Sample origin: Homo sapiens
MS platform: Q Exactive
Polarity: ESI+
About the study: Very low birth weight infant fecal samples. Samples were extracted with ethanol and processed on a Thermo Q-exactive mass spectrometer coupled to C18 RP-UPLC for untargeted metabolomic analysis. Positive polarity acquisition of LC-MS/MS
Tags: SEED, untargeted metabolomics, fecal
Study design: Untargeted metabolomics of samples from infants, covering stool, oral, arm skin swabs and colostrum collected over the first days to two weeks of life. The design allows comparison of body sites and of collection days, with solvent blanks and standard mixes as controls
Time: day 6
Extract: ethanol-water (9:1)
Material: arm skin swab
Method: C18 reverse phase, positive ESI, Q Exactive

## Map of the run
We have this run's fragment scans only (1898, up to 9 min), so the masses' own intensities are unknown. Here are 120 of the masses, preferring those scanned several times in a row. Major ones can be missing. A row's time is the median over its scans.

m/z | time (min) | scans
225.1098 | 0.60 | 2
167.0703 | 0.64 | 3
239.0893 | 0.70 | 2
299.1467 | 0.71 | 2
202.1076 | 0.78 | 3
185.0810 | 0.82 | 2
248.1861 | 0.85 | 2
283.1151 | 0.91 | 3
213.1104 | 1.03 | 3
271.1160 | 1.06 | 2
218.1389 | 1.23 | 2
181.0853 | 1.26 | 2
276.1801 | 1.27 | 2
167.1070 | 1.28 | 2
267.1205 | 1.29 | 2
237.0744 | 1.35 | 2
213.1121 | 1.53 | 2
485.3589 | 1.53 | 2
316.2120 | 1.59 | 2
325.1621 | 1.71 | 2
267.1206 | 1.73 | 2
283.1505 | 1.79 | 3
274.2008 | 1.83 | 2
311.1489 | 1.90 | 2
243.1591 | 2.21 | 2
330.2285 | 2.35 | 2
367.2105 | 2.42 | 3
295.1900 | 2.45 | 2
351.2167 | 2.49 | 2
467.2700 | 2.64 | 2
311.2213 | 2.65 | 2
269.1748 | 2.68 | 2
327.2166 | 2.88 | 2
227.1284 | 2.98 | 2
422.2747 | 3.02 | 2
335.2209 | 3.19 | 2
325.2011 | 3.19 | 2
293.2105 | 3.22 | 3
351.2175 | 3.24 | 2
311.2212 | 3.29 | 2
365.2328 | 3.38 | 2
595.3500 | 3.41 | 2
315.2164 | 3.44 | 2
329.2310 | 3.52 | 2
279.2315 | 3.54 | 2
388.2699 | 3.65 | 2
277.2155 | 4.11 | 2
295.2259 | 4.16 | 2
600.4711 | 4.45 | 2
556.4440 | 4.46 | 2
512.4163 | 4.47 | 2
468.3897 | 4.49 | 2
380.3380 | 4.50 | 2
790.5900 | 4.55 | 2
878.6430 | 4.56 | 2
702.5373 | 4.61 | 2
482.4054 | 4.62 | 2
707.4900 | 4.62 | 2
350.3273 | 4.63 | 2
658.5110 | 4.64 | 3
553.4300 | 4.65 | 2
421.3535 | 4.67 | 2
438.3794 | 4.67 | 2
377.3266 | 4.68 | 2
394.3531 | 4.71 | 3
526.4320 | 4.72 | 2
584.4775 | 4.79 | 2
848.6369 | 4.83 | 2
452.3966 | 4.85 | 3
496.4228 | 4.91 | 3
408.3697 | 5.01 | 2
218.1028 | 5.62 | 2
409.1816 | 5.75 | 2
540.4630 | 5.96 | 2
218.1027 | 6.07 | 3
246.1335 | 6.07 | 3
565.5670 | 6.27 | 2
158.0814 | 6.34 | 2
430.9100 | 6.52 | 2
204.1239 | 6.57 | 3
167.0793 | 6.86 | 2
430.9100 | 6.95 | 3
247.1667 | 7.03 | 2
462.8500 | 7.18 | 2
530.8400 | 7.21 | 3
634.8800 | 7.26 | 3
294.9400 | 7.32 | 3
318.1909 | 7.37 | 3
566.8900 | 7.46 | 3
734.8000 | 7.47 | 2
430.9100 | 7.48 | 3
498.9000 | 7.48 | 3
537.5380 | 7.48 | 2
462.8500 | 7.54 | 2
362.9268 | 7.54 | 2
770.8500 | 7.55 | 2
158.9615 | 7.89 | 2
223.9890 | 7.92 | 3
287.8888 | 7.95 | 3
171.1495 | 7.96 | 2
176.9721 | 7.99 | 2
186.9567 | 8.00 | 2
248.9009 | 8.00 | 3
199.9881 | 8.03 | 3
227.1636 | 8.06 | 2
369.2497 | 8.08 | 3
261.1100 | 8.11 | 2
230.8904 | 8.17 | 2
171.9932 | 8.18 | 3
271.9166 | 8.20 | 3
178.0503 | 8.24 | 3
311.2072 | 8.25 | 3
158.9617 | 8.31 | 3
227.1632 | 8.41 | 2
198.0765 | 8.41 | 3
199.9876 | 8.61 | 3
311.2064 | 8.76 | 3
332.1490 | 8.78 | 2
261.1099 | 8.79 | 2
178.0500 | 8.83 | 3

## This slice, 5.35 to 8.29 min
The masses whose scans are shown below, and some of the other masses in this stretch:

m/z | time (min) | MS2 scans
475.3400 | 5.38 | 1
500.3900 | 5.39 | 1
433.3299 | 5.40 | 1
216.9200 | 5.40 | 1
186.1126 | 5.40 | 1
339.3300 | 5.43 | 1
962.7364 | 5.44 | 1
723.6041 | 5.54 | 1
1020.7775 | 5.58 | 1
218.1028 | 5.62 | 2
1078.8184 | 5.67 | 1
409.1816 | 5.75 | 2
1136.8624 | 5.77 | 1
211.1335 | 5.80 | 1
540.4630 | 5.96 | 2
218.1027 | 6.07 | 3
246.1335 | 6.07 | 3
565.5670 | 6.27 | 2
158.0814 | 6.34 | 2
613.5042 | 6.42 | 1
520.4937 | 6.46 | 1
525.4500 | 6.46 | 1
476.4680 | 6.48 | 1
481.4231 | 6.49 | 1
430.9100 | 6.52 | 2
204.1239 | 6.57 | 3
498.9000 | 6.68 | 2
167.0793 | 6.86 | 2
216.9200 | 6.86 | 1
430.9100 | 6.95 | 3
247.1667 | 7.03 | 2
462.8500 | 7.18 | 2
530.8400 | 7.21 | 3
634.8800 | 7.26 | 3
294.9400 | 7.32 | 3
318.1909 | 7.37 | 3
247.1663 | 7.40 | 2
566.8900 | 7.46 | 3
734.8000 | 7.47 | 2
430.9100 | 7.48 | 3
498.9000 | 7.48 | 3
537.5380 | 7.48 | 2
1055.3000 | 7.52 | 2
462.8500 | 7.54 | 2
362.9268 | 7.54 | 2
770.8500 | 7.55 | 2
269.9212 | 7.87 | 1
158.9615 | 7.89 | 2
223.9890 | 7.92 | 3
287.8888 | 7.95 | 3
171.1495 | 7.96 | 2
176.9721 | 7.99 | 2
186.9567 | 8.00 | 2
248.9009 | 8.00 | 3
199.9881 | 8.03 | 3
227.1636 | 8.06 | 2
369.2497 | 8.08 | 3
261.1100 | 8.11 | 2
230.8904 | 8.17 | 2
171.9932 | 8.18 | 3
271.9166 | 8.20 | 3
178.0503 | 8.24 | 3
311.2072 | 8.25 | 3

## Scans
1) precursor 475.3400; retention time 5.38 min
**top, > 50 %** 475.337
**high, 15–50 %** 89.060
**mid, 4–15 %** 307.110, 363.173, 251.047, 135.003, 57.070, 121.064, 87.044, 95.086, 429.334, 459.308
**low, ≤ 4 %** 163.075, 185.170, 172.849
Mass differences fit CH2O2 to 429.334. Small ions: 95.086 C7H11+, 89.060 C4H9O2+, 87.044 C4H7O2+, 57.070 C4H9+. Often a marker: 89.060 (polyethylene glycol unit); isomers are possible.

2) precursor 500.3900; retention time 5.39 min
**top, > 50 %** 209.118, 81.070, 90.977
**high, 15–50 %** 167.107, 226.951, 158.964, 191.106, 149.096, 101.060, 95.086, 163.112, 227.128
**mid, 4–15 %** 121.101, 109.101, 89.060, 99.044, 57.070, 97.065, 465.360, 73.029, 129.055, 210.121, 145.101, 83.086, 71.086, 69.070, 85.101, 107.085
Small ions: 121.101 C9H13+, 109.101 C8H13+, 95.086 C7H11+, 89.060 C4H9O2+, 81.070 C6H9+.

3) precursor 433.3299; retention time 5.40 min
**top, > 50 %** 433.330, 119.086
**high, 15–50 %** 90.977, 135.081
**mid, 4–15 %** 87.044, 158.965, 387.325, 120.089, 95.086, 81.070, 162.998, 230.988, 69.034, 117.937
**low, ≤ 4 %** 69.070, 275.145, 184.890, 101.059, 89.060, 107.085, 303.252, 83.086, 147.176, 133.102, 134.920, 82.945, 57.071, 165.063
Mass differences fit CH2O2 to 387.325. Tentative composition C27H45O4+. This scan alone may not settle the call.

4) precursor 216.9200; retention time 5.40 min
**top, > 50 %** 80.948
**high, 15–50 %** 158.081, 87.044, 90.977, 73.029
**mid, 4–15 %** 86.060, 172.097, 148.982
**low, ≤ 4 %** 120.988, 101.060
No confident match or formula.

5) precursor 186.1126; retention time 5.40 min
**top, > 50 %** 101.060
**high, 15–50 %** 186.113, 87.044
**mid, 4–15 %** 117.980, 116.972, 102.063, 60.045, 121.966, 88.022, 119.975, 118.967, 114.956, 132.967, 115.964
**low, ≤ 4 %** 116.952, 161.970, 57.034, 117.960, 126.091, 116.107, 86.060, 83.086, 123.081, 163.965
Assigned product ions: 101.060 C5H9O2+, 87.044 C4H7O2+, 60.045 C2H6NO+. Tentative composition C9H16NO3+.

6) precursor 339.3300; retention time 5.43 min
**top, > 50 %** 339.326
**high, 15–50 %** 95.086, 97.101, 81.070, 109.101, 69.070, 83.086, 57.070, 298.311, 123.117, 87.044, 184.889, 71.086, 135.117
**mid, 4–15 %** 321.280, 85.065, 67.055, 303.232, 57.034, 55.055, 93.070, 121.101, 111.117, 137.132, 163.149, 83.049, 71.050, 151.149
Small ions: 109.101 C8H13+, 97.101 C7H13+, 95.086 C7H11+, 81.070 C6H9+, 69.070 C5H9+.

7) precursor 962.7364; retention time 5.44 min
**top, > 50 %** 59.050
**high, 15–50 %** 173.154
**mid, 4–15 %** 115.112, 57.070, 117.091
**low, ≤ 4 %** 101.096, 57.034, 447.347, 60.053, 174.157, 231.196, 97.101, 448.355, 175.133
Small ions: 59.050 C3H7O+, 57.070 C4H9+.

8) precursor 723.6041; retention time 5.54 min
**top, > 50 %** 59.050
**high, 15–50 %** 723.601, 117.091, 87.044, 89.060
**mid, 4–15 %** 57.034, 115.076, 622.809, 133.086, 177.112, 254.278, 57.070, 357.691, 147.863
Small ions: 89.060 C4H9O2+, 87.044 C4H7O2+, 59.050 C3H7O+, 57.070 C4H9+, 57.034 C3H5O+. Often a marker: 89.060 (polyethylene glycol unit); isomers are possible. Candidate ion formulas, none certain: C44H84O5P+, score 0.24; C46H79N2O4+, score 0.11.

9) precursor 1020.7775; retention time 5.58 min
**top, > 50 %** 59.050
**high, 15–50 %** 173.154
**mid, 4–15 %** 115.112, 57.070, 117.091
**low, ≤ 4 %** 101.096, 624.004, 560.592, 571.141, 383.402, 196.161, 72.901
Small ions: 59.050 C3H7O+, 57.070 C4H9+.

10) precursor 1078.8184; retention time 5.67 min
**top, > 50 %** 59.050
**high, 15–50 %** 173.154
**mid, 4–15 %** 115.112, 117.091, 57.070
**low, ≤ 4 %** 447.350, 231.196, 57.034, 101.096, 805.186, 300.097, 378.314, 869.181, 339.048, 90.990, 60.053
Small ions: 59.050 C3H7O+, 57.070 C4H9+.

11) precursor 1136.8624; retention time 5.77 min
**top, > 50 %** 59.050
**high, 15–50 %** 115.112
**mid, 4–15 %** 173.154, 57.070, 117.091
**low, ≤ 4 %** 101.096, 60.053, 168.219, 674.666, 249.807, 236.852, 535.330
Small ions: 59.050 C3H7O+, 57.070 C4H9+.

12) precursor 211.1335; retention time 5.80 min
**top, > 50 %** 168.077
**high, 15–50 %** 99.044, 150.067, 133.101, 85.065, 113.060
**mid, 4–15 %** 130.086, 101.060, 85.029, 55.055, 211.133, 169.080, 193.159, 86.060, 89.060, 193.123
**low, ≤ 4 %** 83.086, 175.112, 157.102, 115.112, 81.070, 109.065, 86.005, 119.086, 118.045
Assigned product ions: 133.101 C10H13+, 113.060 C6H9O2+, 101.060 C5H9O2+, 99.044 C5H7O2+, 85.065 C5H9O+, 85.029 C4H5O2+. Ion C12H19O3+, likely [M+H]+ of C12H18O3; structure open.

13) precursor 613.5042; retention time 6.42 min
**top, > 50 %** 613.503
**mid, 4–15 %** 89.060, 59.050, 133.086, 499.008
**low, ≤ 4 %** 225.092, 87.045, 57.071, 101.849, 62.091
Ion C34H70NaO7+, likely [M+Na]+ of C34H70O7; structure open. This ion alone may not settle the call.

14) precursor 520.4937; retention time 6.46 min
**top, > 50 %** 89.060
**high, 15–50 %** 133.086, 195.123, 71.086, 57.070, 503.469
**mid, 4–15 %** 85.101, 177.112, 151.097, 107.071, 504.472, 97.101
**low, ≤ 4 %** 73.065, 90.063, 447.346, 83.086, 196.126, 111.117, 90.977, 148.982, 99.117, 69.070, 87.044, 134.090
Mass differences fit NH3 to 503.469. Tentatively 2-[2-[2-(2-docosoxyethoxy)ethoxy]ethoxy]ethanol, CCCCCCCCCCCCCCCCCCCCCCOCCOCCOCCOCCO or a related isomer (C30H62O5, [M+NH4]+). Class: Organooxygen compounds.

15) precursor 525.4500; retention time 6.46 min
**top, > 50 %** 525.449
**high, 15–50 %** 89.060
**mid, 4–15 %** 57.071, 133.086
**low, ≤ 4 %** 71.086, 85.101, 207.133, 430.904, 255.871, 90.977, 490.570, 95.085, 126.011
Comes out with scan 14, and the two masses fit one molecule, C30H62O5, as [M+NH4]+ there and [M+Na]+ here. Tentatively 2-[2-[2-(2-docosoxyethoxy)ethoxy]ethoxy]ethanol, CCCCCCCCCCCCCCCCCCCCCCOCCOCCOCCOCCO or a related isomer (C30H62O5, [M+Na]+). This ion alone may not settle the call.

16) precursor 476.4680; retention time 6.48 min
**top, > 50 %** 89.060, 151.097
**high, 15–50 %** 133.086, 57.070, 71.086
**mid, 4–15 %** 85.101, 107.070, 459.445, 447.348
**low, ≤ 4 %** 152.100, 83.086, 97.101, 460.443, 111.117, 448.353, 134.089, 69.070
Tentatively 2-[2-(2-docosoxyethoxy)ethoxy]ethanol, CCCCCCCCCCCCCCCCCCCCCCOCCOCCOCCO or a related isomer (C28H58O4, [M+NH4]+). Class: Organooxygen compounds.

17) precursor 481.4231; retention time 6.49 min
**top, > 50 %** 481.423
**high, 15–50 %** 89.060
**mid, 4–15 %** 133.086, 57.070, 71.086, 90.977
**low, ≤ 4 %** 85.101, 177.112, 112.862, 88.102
Comes out with scan 16, and the two masses fit one molecule, C28H58O4, as [M+NH4]+ there and [M+Na]+ here. The ion is then C28H58NaO4+.
Chance of each structure for C28H58O4 [M+Na]+: 2-[2-(2-docosoxyethoxy)ethoxy]ethanol, CCCCCCCCCCCCCCCCCCCCCCOCCOCCOCCO: 44% | 1-[2-[2-(2-decoxyethoxy)ethoxy]ethoxy]dodecane, CCCCCCCCCCCCOCCOCCOCCOCCCCCCCCCC: 4% | something else: 52%

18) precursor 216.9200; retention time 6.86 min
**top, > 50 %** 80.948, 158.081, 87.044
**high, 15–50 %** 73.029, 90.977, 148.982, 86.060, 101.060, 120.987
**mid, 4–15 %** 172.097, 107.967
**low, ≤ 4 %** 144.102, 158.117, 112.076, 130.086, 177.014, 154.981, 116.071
Unknown.

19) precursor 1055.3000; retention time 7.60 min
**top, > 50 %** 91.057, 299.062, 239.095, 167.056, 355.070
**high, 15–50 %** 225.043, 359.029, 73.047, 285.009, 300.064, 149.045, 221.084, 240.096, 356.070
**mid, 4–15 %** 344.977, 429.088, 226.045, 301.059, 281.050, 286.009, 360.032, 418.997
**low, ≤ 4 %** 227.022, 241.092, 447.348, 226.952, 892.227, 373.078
Reads as siloxane background ion.

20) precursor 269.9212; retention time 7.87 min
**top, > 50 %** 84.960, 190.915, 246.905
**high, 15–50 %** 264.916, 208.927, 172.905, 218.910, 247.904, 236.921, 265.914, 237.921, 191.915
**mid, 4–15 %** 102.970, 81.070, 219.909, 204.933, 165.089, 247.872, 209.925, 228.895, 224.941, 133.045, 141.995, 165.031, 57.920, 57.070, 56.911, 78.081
Reads as inorganic or metal-containing ion.

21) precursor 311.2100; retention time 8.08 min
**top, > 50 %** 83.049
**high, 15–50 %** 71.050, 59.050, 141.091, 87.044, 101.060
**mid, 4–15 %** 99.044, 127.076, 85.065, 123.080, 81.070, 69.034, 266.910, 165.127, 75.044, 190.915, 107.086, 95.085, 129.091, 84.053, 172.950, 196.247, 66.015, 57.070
Small ions: 87.044 C4H7O2+, 81.070 C6H9+, 75.044 C3H7O2+, 71.050 C4H7O+, 59.050 C3H7O+.

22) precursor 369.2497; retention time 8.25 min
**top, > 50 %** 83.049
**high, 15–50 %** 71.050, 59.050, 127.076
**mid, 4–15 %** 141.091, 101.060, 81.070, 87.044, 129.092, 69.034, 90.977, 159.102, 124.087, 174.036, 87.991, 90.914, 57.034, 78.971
Assigned ions: 127.076 C7H11O2+, 83.049 C5H7O+, 71.050 C4H7O+, 59.050 C3H7O+. Tentative composition C17H37O8+.
Chance of each structure for C17H36O8 [M+H]+: OCCCOCC(COCCCO)(COCCCO)COCCCO: 13% | pentaerythritol propoxylate (5/4 PO/OH), CC(O)COCC(COCC(C)O)(COCC(C)O)COCC(C)O: 13% | something else: 74%

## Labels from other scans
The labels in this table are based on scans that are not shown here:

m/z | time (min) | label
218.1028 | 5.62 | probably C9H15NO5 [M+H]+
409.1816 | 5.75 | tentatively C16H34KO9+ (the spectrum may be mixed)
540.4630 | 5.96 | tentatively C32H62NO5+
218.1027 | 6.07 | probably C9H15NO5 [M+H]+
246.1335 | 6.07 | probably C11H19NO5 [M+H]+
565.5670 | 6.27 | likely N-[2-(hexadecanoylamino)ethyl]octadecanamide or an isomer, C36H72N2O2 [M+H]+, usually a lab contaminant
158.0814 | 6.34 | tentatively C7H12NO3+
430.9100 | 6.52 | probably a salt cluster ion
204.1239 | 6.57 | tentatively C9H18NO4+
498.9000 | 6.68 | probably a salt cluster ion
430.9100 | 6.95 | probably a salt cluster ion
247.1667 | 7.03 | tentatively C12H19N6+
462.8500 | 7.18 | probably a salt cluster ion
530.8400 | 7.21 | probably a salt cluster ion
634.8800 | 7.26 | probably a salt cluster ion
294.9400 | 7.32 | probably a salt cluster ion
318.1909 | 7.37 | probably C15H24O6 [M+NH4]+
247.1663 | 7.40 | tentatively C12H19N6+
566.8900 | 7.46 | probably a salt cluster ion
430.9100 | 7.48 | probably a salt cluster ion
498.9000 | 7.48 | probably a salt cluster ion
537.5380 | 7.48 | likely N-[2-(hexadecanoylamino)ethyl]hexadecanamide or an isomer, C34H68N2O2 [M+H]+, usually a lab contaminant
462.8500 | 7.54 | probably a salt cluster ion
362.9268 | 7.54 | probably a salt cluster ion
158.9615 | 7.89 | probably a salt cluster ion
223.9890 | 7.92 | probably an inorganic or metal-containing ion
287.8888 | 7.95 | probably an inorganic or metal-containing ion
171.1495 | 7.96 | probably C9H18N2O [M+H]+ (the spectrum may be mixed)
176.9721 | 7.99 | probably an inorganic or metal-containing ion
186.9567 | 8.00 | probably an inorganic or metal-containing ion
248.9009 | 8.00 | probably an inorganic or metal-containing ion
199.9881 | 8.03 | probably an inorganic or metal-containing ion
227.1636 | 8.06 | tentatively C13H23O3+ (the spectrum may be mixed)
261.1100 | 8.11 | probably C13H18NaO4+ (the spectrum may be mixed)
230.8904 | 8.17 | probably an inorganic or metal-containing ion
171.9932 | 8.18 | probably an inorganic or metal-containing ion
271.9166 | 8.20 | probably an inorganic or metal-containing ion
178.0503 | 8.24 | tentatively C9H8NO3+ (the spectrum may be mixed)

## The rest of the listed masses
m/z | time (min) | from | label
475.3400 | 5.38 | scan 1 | no label
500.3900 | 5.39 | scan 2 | no label
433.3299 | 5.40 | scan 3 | tentatively C27H45O4+
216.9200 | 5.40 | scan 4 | no label
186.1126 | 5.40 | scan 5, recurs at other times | tentatively C9H16NO3+ (perhaps background, or a peak's tail)
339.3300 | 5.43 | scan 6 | no label
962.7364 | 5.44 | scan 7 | no label
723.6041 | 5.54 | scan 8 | no label
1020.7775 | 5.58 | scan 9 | no label
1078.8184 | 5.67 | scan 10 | no label
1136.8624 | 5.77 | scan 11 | no label
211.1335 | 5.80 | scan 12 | probably C12H18O3 [M+H]+
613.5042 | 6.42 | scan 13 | probably C34H70O7 [M+Na]+
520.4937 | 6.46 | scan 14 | tentatively 2-[2-[2-(2-docosoxyethoxy)ethoxy]ethoxy]ethanol or an isomer, C30H62O5 [M+NH4]+, usually a lab contaminant
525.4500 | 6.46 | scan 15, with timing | probably [M+Na]+ of the molecule that gives 520.4937 (C30H62O5), usually a lab contaminant
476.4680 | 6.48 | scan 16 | tentatively 2-[2-(2-docosoxyethoxy)ethoxy]ethanol or an isomer, C28H58O4 [M+NH4]+, usually a lab contaminant
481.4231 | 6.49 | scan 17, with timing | probably [M+Na]+ of the molecule that gives 476.4680 (tentatively 2-[2-(2-docosoxyethoxy)ethoxy]ethanol or an isomer), usually a lab contaminant
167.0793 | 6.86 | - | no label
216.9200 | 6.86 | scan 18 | no label
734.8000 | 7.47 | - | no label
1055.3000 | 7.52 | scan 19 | probably a siloxane background ion
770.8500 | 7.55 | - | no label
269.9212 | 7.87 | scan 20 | probably an inorganic or metal-containing ion
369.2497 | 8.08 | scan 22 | tentatively C17H37O8+
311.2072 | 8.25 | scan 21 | no label

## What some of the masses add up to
- At 6.46 min, 2 masses probably come from one molecule, tentatively 2-[2-[2-(2-docosoxyethoxy)ethoxy]ethoxy]ethanol or an isomer (C30H62O5), usually a lab contaminant: 520.4937 [M+NH4]+ and 525.4500 [M+Na]+.
- At 6.48 min, 2 masses probably come from one molecule, tentatively 2-[2-(2-docosoxyethoxy)ethoxy]ethanol or an isomer (C28H58O4), usually a lab contaminant: 476.4680 [M+NH4]+ and 481.4231 [M+Na]+.